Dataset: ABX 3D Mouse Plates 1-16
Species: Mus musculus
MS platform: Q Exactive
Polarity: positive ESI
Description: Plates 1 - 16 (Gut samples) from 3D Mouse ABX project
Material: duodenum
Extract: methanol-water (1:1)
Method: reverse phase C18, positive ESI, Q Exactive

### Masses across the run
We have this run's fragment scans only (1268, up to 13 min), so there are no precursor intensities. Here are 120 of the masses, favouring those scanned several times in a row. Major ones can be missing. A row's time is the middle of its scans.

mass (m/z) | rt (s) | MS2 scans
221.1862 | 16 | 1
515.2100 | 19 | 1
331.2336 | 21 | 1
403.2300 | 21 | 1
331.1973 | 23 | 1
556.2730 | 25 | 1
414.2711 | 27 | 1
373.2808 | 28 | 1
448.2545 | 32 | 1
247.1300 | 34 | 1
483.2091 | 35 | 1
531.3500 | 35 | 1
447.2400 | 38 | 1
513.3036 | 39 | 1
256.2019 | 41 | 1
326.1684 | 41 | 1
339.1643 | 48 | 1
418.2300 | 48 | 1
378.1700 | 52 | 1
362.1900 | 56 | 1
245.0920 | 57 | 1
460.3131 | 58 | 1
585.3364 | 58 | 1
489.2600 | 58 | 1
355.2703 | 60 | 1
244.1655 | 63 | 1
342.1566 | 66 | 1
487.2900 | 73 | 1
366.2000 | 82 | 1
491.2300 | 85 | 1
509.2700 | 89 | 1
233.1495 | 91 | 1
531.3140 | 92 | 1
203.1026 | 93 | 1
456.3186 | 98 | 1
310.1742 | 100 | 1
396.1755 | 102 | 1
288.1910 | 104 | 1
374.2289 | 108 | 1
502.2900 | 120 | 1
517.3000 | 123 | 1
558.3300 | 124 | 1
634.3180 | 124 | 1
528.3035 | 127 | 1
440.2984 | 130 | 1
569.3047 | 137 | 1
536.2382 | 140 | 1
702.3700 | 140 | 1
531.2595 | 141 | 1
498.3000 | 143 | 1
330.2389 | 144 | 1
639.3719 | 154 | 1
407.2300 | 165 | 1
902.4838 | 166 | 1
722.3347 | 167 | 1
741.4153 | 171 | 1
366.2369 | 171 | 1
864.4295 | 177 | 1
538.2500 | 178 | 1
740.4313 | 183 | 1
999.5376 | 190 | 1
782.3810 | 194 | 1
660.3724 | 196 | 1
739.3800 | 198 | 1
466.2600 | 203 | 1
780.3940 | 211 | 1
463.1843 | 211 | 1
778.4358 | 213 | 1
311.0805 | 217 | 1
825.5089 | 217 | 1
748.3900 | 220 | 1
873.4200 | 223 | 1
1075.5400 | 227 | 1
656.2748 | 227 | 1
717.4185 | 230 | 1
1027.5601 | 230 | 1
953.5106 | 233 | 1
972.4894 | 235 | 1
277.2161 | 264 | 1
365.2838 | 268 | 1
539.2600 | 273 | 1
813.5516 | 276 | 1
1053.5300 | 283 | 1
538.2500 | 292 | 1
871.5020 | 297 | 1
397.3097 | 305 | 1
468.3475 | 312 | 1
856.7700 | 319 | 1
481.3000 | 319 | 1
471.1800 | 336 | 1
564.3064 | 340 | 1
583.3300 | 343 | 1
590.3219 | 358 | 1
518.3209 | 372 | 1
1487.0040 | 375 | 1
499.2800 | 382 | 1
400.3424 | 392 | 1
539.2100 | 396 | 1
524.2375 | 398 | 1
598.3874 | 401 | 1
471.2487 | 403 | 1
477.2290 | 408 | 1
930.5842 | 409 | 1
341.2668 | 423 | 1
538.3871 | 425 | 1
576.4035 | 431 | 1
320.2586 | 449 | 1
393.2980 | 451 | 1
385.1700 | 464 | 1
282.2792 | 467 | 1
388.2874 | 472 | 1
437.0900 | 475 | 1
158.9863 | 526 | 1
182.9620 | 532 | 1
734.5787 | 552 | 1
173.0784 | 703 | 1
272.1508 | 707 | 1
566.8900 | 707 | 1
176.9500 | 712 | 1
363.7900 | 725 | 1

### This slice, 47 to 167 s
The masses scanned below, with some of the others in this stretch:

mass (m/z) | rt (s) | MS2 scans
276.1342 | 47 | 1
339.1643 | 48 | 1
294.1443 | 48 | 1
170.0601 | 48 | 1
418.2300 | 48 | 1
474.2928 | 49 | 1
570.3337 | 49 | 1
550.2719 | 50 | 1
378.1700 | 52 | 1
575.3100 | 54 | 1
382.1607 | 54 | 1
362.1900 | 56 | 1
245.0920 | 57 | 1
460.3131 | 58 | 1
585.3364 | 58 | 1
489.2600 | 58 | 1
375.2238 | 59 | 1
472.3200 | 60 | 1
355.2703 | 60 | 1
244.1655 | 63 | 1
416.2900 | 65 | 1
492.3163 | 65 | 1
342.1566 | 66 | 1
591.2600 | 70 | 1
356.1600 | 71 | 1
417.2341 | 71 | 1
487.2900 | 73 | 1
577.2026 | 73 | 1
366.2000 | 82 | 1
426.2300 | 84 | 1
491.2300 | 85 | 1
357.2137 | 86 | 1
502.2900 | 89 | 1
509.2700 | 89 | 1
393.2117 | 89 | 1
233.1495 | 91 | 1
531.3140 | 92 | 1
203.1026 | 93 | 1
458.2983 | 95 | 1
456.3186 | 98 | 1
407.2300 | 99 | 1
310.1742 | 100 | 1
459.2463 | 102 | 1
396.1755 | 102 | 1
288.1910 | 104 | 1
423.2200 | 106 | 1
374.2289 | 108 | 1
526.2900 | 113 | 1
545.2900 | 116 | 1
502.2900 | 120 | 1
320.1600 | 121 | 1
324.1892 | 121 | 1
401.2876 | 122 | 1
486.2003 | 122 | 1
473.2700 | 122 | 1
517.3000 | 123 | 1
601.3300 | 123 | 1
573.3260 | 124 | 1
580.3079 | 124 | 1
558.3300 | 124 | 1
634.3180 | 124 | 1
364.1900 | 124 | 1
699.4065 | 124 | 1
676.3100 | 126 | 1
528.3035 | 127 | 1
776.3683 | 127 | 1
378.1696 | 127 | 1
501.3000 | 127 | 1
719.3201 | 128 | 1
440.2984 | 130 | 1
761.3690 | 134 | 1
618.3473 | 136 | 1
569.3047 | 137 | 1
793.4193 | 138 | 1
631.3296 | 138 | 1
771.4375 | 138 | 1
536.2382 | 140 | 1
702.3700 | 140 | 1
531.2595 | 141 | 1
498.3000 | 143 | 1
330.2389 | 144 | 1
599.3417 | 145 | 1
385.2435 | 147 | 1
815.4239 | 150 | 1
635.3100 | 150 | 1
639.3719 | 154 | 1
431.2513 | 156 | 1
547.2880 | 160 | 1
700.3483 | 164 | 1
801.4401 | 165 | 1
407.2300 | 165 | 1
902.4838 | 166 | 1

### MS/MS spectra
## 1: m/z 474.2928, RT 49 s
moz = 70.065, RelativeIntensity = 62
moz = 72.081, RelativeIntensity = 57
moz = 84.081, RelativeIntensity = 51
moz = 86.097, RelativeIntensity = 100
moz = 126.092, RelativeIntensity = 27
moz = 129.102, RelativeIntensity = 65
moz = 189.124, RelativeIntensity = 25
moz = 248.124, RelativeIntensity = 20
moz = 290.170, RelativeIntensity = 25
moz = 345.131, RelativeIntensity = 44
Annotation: C21H40N5O7+; most likely C21H39N5O7 as [M+H]+. No structure assigned.
Peaks: 290.170: C12H24N3O5+ | 248.124: C9H18N3O5+ | 189.124: C8H17N2O3+ | 126.092: C7H12NO+ | 86.097: C5H12N+ | 84.081: C5H10N+ | 72.081: C4H10N+ | 70.065: C4H8N+

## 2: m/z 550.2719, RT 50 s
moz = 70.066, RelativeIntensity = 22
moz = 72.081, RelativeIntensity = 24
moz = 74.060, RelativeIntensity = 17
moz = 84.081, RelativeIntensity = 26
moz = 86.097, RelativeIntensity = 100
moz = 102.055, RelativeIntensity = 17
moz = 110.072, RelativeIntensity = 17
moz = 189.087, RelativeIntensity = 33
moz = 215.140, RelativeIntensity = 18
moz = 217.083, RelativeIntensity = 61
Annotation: Best ion formula, uncertain: C22H40N5O11+.
Peaks: 217.083: C8H13N2O5+ | 215.140: C10H19N2O3+ | 189.087: C7H13N2O4+ | 110.072: C5H8N3+ | 102.055: C4H8NO2+ | 86.097: C5H12N+ | 84.081: C5H10N+ | 74.060: C3H8NO+ | 72.081: C4H10N+ | 70.066: C4H8N+

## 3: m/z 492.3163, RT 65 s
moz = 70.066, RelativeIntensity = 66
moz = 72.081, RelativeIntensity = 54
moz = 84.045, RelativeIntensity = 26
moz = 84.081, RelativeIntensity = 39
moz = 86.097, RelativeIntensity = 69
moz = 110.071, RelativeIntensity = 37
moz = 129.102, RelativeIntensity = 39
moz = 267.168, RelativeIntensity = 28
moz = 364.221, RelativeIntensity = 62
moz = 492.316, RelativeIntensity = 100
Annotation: C23H43N5NaO5+; most likely C23H43N5O5 as [M+Na]+. No structure assigned. Likely class: Polypeptides. Another ion of the same compound would help confirm this.
Peaks: 492.316: C23H43N5NaO5+ precursor | 364.221: C17H31N3NaO4+ | 110.071: C5H8N3+ | 86.097: C5H12N+ | 84.081: C5H10N+ | 84.045: C4H6NO+ | 72.081: C4H10N+ | 70.066: C4H8N+

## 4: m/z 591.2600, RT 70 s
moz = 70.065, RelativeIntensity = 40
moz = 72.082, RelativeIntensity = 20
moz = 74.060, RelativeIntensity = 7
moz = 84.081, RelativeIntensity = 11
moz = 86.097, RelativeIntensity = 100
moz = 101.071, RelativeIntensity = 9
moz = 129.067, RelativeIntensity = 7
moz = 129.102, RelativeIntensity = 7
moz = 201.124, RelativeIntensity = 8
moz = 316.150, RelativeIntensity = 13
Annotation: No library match. Formula: undetermined. Low-mass fragments fit 101.071 C4H9N2O+, 86.097 C5H12N+, 84.081 C5H10N+, 74.060 C3H8NO+, 72.082 C4H10N+, 70.065 C4H8N+. Possible markers: 86.097 (leucine or isoleucine immonium), 70.065 (proline immonium).

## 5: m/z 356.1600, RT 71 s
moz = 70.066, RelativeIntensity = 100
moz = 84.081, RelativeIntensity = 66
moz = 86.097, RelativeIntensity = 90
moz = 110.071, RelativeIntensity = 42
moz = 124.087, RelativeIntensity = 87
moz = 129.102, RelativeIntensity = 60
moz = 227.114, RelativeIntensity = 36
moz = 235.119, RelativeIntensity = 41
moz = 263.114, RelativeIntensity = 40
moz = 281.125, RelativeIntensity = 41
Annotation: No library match. Formula: undetermined. Low-mass fragments fit 124.087 C6H10N3+, 110.071 C5H8N3+, 86.097 C5H12N+, 84.081 C5H10N+, 70.066 C4H8N+. Possible markers: 110.071 (histidine immonium), 86.097 (leucine or isoleucine immonium), 84.081 (lysine or pipecolate immonium).

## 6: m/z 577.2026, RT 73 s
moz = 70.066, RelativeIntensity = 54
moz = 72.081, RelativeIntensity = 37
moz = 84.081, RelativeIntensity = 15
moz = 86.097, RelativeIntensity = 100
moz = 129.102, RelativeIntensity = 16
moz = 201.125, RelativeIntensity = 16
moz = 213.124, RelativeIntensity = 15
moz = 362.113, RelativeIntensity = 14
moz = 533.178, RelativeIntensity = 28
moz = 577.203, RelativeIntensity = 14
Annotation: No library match. Ranked ion formulas (unconfirmed): C27H33N2O12+, score 0.32. Low-mass fragments fit 86.097 C5H12N+, 84.081 C5H10N+, 72.081 C4H10N+, 70.066 C4H8N+. Possible markers: 86.097 (leucine or isoleucine immonium), 84.081 (lysine or pipecolate immonium), 70.066 (proline immonium).

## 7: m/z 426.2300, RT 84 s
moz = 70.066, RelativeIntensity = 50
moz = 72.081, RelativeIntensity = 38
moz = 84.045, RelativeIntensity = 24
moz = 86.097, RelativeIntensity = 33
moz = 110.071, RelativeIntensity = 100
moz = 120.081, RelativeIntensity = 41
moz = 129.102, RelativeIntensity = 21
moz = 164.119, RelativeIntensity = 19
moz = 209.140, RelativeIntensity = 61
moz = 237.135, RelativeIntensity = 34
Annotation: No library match. Formula: undetermined. Low-mass fragments fit 164.119 C9H14N3+, 120.081 C8H10N+, 110.071 C5H8N3+, 86.097 C5H12N+, 84.045 C4H6NO+, 72.081 C4H10N+, 70.066 C4H8N+. Possible markers: 120.081 (phenylalanine immonium), 110.071 (histidine immonium), 86.097 (leucine or isoleucine immonium).

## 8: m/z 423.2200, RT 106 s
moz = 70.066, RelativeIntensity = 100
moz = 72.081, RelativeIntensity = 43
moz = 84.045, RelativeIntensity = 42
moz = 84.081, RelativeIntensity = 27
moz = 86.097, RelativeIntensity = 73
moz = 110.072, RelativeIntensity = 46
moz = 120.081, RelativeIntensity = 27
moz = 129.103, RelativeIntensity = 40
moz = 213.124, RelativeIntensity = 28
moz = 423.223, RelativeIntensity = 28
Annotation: Best ion formula, uncertain: C18H32N4NaO6+. Another ion of the same compound would help confirm this.
Peaks: 423.223: C18H32N4NaO6+ precursor | 213.124: C10H17N2O3+ | 120.081: C8H10N+ | 110.072: C5H8N3+ | 86.097: C5H12N+ | 84.081: C5H10N+ | 84.045: C4H6NO+ | 72.081: C4H10N+ | 70.066: C4H8N+

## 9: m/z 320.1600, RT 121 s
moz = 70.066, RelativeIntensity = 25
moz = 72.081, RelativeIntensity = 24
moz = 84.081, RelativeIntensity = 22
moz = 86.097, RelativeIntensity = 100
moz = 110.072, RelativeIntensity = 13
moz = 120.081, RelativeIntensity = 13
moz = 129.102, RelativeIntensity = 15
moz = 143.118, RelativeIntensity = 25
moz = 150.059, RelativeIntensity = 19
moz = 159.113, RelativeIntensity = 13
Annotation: [M+H]+ of C16H21N3O4; a weak lead is Pro-Gly-Phe, O=C(CNC(=O)C1CCCN1)NC(Cc1ccccc1)C(=O)O or something close to it. This scan alone may not settle the call.
Peaks: 159.113: C7H15N2O2+ | 143.118: C7H15N2O+ | 120.081: C8H10N+ | 110.072: C5H8N3+ | 86.097: C5H12N+ | 84.081: C5H10N+ | 72.081: C4H10N+ | 70.066: C4H8N+

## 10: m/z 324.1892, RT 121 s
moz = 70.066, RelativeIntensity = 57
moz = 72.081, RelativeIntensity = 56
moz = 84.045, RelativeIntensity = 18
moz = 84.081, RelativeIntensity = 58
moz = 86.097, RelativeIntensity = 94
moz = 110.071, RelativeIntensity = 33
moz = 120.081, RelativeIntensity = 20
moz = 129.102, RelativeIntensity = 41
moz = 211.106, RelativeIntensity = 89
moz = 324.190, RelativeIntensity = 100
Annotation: C14H27N3NaO4+; most likely C14H27N3O4 as [M+Na]+. No structure assigned.
Peaks: 324.190: C14H27N3NaO4+ precursor | 211.106: C8H16N2NaO3+ | 120.081: C8H10N+ | 110.071: C5H8N3+ | 86.097: C5H12N+ | 84.081: C5H10N+ | 84.045: C4H6NO+ | 72.081: C4H10N+ | 70.066: C4H8N+

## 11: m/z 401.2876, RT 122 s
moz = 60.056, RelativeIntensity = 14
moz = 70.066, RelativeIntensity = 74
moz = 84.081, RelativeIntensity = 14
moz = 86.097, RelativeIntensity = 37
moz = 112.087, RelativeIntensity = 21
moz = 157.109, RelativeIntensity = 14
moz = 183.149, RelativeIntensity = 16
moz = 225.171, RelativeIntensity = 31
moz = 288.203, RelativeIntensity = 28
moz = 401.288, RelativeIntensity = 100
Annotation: [M+H]+ of C18H36N6O4; a weak lead is Arg-Ile-Ile, CCC(C)C(NC(=O)C(NC(=O)C(N)CCCN=C(N)N)C(C)CC)C(=O)O or something close to it. Likely class: Polypeptides.
Peaks: 401.288: C18H37N6O4+ precursor | 288.203: C12H26N5O3+ | 225.171: C11H21N4O+ | 183.149: C10H19N2O+ | 157.109: C6H13N4O+ | 112.087: C5H10N3+ | 86.097: C5H12N+ | 84.081: C5H10N+ | 70.066: C4H8N+
Chance of each structure for C18H36N6O4 [M+H]+: Arg-Ile-Ile, CCC(C)C(NC(=O)C(NC(=O)C(N)CCCN=C(N)N)C(C)CC)C(=O)O, p=10% | Arg-Leu-Leu, CC(C)CC(NC(=O)C(CC(C)C)NC(=O)C(N)CCCN=C(N)N)C(=O)O, p=5% | Arg-Leu-Ile, CCC(C)C(NC(=O)C(CC(C)C)NC(=O)C(N)CCCN=C(N)N)C(=O)O, p=4% | other, p=81%

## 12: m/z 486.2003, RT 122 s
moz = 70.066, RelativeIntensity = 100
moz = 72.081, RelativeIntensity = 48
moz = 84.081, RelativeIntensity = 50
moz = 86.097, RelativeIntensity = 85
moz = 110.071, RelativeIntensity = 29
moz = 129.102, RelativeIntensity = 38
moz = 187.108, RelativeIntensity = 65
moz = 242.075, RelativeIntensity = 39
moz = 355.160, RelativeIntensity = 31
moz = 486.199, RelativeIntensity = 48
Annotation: C18H33N5NaO7S+; most likely C18H33N5O7S as [M+Na]+. No structure assigned. Another ion of the same compound would help confirm this.
Peaks: 486.199: C18H33N5NaO7S+ precursor | 355.160: C13H24N4NaO6+ | 187.108: C8H15N2O3+ | 110.071: C5H8N3+ | 86.097: C5H12N+ | 84.081: C5H10N+ | 72.081: C4H10N+ | 70.066: C4H8N+

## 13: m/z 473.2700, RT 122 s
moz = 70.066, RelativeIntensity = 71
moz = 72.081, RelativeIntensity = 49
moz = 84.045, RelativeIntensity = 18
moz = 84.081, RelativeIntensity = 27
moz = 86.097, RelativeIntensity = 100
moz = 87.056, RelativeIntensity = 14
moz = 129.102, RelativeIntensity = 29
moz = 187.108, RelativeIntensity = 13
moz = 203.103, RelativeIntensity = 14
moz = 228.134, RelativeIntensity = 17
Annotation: Best ion formula, uncertain: C20H37N6O7+. This scan alone may not settle the call.
Peaks: 228.134: C10H18N3O3+ | 187.108: C8H15N2O3+ | 87.056: C3H7N2O+ | 86.097: C5H12N+ | 84.081: C5H10N+ | 84.045: C4H6NO+ | 72.081: C4H10N+ | 70.066: C4H8N+

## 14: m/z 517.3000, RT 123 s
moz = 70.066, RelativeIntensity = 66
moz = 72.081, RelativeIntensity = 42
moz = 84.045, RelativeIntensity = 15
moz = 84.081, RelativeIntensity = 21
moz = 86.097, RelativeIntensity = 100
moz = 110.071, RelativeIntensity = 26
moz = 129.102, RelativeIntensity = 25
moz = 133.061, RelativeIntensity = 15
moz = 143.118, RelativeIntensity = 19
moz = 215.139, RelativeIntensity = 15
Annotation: Best ion formula, uncertain: C22H41N6O8+. This scan alone may not settle the call.
Peaks: 215.139: C10H19N2O3+ | 143.118: C7H15N2O+ | 133.061: C4H9N2O3+ | 110.071: C5H8N3+ | 86.097: C5H12N+ | 84.081: C5H10N+ | 84.045: C4H6NO+ | 72.081: C4H10N+ | 70.066: C4H8N+

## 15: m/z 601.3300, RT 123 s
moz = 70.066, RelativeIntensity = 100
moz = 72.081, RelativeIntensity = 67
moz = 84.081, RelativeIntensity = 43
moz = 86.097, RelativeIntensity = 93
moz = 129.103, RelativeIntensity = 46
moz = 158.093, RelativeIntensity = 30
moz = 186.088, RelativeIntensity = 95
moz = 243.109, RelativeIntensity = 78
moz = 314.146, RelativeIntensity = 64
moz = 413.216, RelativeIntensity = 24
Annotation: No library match. Formula: undetermined. Low-mass fragments fit 158.093 C6H12N3O2+, 86.097 C5H12N+, 84.081 C5H10N+, 72.081 C4H10N+, 70.066 C4H8N+. Possible markers: 86.097 (leucine or isoleucine immonium), 84.081 (lysine or pipecolate immonium), 70.066 (proline immonium).

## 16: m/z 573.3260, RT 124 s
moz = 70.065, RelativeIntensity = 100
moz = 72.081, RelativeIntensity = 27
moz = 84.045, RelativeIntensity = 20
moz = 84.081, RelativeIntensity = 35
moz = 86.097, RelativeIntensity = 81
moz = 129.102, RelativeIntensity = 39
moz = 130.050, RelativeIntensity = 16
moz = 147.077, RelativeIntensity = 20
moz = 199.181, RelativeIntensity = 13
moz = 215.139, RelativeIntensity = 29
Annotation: Best ion formula, uncertain: C25H45N6O9+.
Peaks: 215.139: C10H19N2O3+ | 199.181: C11H23N2O+ | 147.077: C5H11N2O3+ | 130.050: C5H8NO3+ | 86.097: C5H12N+ | 84.081: C5H10N+ | 84.045: C4H6NO+ | 72.081: C4H10N+ | 70.065: C4H8N+

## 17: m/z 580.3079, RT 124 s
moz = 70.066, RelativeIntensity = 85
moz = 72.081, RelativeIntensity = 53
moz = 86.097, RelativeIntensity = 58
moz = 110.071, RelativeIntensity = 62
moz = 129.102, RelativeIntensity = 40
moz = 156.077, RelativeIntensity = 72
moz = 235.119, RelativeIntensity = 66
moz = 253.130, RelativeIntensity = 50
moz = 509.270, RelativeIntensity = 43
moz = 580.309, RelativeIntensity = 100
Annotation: Best ion formula, uncertain: C26H42N7O8+. Another ion of the same compound would help confirm this.
Peaks: 580.309: C26H42N7O8+ precursor | 253.130: C11H17N4O3+ | 235.119: C11H15N4O2+ | 156.077: C6H10N3O2+ | 110.071: C5H8N3+ | 86.097: C5H12N+ | 72.081: C4H10N+ | 70.066: C4H8N+

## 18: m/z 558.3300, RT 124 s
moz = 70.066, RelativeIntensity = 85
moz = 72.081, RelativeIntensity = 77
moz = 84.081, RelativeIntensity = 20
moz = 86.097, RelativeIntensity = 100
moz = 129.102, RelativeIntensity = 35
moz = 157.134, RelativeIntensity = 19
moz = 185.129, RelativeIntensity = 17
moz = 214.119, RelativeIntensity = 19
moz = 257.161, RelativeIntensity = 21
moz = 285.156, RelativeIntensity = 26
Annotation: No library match. Formula: undetermined. Low-mass fragments fit 157.134 C8H17N2O+, 86.097 C5H12N+, 84.081 C5H10N+, 72.081 C4H10N+, 70.066 C4H8N+. Possible markers: 86.097 (leucine or isoleucine immonium), 84.081 (lysine or pipecolate immonium), 70.066 (proline immonium).

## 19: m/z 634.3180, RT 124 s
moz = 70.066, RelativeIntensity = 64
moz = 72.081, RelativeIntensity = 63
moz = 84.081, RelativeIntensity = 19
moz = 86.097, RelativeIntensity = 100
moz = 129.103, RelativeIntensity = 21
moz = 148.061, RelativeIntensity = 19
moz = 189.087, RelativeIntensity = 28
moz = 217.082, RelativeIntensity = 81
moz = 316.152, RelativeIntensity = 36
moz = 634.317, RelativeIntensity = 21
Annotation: Best ion formula, uncertain: C29H44N7O9+. This scan alone may not settle the call.
Peaks: 634.317: C29H44N7O9+ precursor | 217.082: C8H13N2O5+ | 189.087: C7H13N2O4+ | 148.061: C5H10NO4+ | 86.097: C5H12N+ | 84.081: C5H10N+ | 72.081: C4H10N+ | 70.066: C4H8N+
Chance of each structure for C29H43N7O9 [M+H]+: CC(NC(=O)C(C)NC(=O)C1CCCN1C(=O)C(CC(N)=O)NC(=O)C(N)C(C)C)C(=O)NC(Cc1ccc(O)cc1)C(=O)O (in silico), p=11% | other, p=89%

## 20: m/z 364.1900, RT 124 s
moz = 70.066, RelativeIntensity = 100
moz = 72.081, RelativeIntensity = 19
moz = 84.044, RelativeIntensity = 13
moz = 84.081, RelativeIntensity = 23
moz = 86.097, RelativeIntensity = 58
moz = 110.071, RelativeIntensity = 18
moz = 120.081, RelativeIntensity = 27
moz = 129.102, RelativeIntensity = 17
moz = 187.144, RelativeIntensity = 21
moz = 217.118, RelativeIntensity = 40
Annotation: Best ion formula, uncertain: C15H30N3O5S+.
Peaks: 187.144: C9H19N2O2+ | 120.081: C8H10N+ | 110.071: C5H8N3+ | 86.097: C5H12N+ | 84.081: C5H10N+ | 84.044: C4H6NO+ | 72.081: C4H10N+ | 70.066: C4H8N+

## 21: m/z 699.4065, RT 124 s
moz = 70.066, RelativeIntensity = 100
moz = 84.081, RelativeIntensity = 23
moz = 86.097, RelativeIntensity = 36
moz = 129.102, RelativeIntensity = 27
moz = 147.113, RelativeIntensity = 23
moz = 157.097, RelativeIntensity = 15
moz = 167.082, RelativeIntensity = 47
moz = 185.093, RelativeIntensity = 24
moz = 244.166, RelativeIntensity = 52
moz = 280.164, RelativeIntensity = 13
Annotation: Best ion formula, uncertain: C31H55N8O10+.
Peaks: 244.166: C11H22N3O3+ | 185.093: C8H13N2O3+ | 167.082: C8H11N2O2+ | 157.097: C7H13N2O2+ | 147.113: C6H15N2O2+ | 86.097: C5H12N+ | 84.081: C5H10N+ | 70.066: C4H8N+

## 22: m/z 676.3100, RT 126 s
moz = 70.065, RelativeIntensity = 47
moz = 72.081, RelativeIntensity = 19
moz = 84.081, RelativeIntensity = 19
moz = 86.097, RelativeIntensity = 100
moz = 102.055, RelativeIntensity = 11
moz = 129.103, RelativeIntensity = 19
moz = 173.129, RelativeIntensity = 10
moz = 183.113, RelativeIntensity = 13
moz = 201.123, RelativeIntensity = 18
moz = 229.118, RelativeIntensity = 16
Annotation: Best ion formula, uncertain: C32H43N7NaO8+. Another ion of the same compound would help confirm this.
Peaks: 201.123: C9H17N2O3+ | 183.113: C9H15N2O2+ | 173.129: C8H17N2O2+ | 102.055: C4H8NO2+ | 86.097: C5H12N+ | 84.081: C5H10N+ | 72.081: C4H10N+ | 70.065: C4H8N+

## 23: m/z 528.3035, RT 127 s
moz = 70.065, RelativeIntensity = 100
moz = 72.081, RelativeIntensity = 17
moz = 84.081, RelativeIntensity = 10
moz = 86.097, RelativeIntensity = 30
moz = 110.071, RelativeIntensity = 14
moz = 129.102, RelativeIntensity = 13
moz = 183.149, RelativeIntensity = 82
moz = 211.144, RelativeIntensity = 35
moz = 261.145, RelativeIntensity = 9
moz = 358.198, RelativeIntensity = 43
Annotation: Best ion formula, uncertain: C24H42N5O8+.
Peaks: 358.198: C16H28N3O6+ | 261.145: C11H21N2O5+ | 211.144: C11H19N2O2+ | 183.149: C10H19N2O+ | 110.071: C5H8N3+ | 86.097: C5H12N+ | 84.081: C5H10N+ | 72.081: C4H10N+ | 70.065: C4H8N+

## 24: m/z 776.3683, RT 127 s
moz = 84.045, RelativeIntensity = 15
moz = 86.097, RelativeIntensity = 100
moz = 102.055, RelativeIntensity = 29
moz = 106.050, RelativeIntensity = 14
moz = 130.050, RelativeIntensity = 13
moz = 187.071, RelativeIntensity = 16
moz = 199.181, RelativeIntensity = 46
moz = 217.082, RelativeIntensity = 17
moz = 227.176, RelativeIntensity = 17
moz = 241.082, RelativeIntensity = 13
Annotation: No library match. Formula: undetermined. Low-mass fragments fit 130.050 C5H8NO3+, 106.050 C3H8NO3+, 102.055 C4H8NO2+, 86.097 C5H12N+, 84.045 C4H6NO+. Possible markers: 86.097 (leucine or isoleucine immonium).

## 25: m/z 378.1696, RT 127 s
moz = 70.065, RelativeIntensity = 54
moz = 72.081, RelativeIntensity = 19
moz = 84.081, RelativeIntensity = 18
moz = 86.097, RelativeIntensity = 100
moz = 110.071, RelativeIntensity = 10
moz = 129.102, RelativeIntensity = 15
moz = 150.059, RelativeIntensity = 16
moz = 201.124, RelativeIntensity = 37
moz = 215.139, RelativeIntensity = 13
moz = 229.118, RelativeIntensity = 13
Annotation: C15H28N3O6S+; most likely C15H27N3O6S as [M+H]+. No structure assigned. Likely class: Polypeptides.
Peaks: 229.118: C10H17N2O4+ | 215.139: C10H19N2O3+ | 201.124: C9H17N2O3+ | 150.059: C5H12NO2S+ | 110.071: C5H8N3+ | 86.097: C5H12N+ | 84.081: C5H10N+ | 72.081: C4H10N+ | 70.065: C4H8N+
Chance of each structure for C15H27N3O6S [M+H]+: Ile-Asp-Met, CCC(C)C(N)C(=O)NC(CC(=O)O)C(=O)NC(CCSC)C(=O)O, p=7% | Leu-Asp-Met, CSCCC(NC(=O)C(CC(=O)O)NC(=O)C(N)CC(C)C)C(=O)O, p=4% | other, p=89%

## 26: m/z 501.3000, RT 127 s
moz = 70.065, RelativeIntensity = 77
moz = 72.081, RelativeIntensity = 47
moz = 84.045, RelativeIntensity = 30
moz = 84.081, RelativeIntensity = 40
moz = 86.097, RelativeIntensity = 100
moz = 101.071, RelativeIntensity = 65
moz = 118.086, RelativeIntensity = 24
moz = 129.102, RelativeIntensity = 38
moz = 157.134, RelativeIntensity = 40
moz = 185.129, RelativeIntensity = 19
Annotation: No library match. Formula: undetermined. Low-mass fragments fit 157.134 C8H17N2O+, 118.086 C5H12NO2+, 101.071 C4H9N2O+, 86.097 C5H12N+, 84.081 C5H10N+, 84.045 C4H6NO+, 72.081 C4H10N+, 70.065 C4H8N+. Possible markers: 86.097 (leucine or isoleucine immonium), 84.081 (lysine or pipecolate immonium), 84.045 (glutamate or glutamine fragment).

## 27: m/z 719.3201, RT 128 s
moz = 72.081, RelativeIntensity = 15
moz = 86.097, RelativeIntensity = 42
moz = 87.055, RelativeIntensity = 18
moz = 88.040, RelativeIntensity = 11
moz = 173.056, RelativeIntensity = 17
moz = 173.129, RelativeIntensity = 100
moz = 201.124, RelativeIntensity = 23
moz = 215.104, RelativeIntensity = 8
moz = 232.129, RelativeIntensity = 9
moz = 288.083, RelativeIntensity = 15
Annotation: Best ion formula, uncertain: C28H47N8O14+.
Peaks: 288.083: C10H14N3O7+ | 232.129: C9H18N3O4+ | 201.124: C9H17N2O3+ | 173.129: C8H17N2O2+ | 173.056: C6H9N2O4+ | 88.040: C3H6NO2+ | 87.055: C3H7N2O+ | 86.097: C5H12N+ | 72.081: C4H10N+

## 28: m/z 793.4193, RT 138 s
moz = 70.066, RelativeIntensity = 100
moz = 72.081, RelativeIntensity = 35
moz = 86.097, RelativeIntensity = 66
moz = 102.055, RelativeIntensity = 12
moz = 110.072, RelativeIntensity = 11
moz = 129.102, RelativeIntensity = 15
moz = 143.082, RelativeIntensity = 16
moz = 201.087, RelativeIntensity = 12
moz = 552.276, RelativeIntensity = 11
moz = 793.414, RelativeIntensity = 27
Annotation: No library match. Formula: undetermined. Low-mass fragments fit 143.082 C6H11N2O2+, 110.072 C5H8N3+, 102.055 C4H8NO2+, 86.097 C5H12N+, 72.081 C4H10N+, 70.066 C4H8N+. Possible markers: 86.097 (leucine or isoleucine immonium), 70.066 (proline immonium).

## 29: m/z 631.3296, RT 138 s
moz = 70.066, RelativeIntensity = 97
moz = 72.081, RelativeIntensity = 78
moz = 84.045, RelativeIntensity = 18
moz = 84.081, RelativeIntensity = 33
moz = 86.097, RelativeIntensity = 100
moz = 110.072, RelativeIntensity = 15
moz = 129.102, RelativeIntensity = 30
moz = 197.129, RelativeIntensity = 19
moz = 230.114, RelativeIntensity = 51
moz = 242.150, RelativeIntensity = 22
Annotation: The ion is C27H47N6O11+. This scan alone may not settle the call.
Peaks: 242.150: C11H20N3O3+ | 230.114: C9H16N3O4+ | 197.129: C10H17N2O2+ | 110.072: C5H8N3+ | 86.097: C5H12N+ | 84.081: C5H10N+ | 84.045: C4H6NO+ | 72.081: C4H10N+ | 70.066: C4H8N+

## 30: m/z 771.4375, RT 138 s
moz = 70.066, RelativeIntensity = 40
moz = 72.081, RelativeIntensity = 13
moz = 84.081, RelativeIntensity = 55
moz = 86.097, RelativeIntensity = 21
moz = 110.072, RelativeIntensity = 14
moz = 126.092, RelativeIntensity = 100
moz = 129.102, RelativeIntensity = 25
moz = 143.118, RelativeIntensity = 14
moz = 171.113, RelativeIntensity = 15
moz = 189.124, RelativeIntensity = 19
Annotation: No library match. Formula: undetermined. Low-mass fragments fit 171.113 C8H15N2O2+, 143.118 C7H15N2O+, 126.092 C7H12NO+, 110.072 C5H8N3+, 86.097 C5H12N+, 84.081 C5H10N+, 72.081 C4H10N+, 70.066 C4H8N+. Possible markers: 86.097 (leucine or isoleucine immonium), 84.081 (lysine or pipecolate immonium), 70.066 (proline immonium).

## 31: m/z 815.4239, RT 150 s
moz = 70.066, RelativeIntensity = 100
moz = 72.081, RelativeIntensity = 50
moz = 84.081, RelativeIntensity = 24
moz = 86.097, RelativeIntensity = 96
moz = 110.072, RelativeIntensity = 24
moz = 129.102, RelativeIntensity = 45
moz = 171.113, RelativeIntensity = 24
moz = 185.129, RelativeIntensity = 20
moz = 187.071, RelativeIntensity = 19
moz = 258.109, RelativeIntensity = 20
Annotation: Best ion formula, uncertain: C34H59N10O13+.
Peaks: 187.071: C7H11N2O4+ | 185.129: C9H17N2O2+ | 171.113: C8H15N2O2+ | 110.072: C5H8N3+ | 86.097: C5H12N+ | 84.081: C5H10N+ | 72.081: C4H10N+ | 70.066: C4H8N+

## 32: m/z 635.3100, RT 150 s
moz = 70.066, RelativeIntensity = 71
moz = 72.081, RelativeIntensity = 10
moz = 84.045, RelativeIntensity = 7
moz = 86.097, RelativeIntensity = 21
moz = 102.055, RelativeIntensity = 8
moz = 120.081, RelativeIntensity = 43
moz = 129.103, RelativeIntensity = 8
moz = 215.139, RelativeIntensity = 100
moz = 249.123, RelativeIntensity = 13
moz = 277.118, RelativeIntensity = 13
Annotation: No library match. Formula: undetermined. Low-mass fragments fit 120.081 C8H10N+, 102.055 C4H8NO2+, 86.097 C5H12N+, 84.045 C4H6NO+, 72.081 C4H10N+, 70.066 C4H8N+. Possible markers: 120.081 (phenylalanine immonium), 86.097 (leucine or isoleucine immonium), 70.066 (proline immonium).

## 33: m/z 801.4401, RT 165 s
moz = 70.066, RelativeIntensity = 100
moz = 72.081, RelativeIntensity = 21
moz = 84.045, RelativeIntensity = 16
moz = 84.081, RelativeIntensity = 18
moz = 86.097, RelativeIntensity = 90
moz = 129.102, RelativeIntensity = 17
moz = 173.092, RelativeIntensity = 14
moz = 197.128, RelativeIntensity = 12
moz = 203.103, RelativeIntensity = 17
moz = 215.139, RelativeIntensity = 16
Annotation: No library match. Formula: undetermined. Low-mass fragments fit 173.092 C7H13N2O3+, 86.097 C5H12N+, 84.081 C5H10N+, 84.045 C4H6NO+, 72.081 C4H10N+, 70.066 C4H8N+. Possible markers: 86.097 (leucine or isoleucine immonium), 84.081 (lysine or pipecolate immonium), 84.045 (glutamate or glutamine fragment).

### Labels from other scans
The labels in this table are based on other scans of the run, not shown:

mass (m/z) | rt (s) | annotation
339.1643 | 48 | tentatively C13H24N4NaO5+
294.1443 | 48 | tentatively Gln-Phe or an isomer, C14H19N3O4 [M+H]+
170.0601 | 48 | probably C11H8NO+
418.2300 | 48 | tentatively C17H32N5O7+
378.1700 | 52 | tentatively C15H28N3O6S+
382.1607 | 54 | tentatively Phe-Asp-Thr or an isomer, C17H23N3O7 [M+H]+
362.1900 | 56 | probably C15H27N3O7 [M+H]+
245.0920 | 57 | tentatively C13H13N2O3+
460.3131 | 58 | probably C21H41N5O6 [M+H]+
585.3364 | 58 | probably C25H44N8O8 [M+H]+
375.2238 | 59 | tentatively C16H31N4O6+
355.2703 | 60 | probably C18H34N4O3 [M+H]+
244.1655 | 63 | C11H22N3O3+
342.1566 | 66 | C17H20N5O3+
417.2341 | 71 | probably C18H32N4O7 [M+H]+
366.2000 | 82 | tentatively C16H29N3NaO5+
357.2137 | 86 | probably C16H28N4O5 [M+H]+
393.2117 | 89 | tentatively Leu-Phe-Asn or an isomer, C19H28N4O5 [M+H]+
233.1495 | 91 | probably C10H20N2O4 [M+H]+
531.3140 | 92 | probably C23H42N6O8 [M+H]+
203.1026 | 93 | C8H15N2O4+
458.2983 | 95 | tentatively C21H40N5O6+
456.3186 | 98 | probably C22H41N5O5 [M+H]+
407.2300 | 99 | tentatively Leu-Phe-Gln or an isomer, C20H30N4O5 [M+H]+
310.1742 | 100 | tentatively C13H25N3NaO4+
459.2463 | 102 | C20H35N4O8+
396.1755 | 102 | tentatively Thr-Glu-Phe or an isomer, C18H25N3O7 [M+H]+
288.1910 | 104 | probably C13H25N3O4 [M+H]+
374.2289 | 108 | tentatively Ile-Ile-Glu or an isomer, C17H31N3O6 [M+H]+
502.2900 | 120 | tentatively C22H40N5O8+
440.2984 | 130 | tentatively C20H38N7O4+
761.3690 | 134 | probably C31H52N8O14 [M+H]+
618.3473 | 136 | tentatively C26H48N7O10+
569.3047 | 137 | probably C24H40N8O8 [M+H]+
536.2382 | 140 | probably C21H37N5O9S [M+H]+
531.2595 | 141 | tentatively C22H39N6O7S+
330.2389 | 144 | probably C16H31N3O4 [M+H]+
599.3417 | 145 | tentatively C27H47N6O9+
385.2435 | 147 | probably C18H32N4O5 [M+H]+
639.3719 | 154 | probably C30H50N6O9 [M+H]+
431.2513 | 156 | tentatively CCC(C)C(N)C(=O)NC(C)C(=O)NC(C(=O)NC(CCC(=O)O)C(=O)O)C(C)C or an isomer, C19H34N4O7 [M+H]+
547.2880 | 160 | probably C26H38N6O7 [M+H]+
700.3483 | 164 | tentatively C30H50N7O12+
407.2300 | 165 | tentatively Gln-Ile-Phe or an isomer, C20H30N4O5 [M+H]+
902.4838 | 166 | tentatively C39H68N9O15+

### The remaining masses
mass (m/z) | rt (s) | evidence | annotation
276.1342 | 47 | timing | probably [M+H-H2O]+ of the molecule that gives 294.1443 (tentatively Gln-Phe or an isomer)
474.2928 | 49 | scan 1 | probably C21H39N5O7 [M+H]+
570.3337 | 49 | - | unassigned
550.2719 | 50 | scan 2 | tentatively C22H40N5O11+
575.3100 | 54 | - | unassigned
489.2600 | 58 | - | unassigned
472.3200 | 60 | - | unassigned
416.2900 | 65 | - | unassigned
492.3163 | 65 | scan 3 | probably C23H43N5O5 [M+Na]+
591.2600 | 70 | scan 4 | unassigned
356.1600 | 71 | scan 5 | unassigned
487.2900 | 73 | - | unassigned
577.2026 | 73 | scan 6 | unassigned
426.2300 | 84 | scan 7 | unassigned
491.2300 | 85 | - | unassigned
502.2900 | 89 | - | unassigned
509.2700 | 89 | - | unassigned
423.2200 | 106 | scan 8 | tentatively C18H32N4NaO6+
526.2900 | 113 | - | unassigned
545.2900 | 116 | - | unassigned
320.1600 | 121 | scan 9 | tentatively Pro-Gly-Phe or an isomer, C16H21N3O4 [M+H]+
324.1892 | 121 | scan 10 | probably C14H27N3O4 [M+Na]+
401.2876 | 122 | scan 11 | tentatively Arg-Ile-Ile or an isomer, C18H36N6O4 [M+H]+
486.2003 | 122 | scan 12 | probably C18H33N5O7S [M+Na]+
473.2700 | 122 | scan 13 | tentatively C20H37N6O7+
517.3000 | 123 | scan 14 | tentatively C22H41N6O8+
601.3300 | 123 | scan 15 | unassigned
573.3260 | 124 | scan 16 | tentatively C25H45N6O9+
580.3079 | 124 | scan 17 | tentatively C26H42N7O8+
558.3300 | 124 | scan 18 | unassigned
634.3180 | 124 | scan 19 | tentatively C29H44N7O9+
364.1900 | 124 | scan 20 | tentatively C15H30N3O5S+
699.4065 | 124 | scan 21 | tentatively C31H55N8O10+
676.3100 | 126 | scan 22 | tentatively C32H43N7NaO8+
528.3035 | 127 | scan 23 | tentatively C24H42N5O8+
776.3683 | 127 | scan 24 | unassigned
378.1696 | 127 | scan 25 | probably C15H27N3O6S [M+H]+
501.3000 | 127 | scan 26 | unassigned
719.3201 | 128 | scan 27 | tentatively C28H47N8O14+
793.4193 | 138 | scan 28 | unassigned
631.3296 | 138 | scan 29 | probably C27H47N6O11+
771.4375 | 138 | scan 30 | unassigned
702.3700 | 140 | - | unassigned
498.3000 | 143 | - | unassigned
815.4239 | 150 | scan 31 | tentatively C34H59N10O13+
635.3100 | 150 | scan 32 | unassigned
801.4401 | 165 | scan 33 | unassigned

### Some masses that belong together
- At 48 s, 2 masses probably come from one molecule, tentatively Gln-Phe or an isomer (C14H19N3O4): 294.1443 [M+H]+ and 276.1342 [M+H-H2O]+.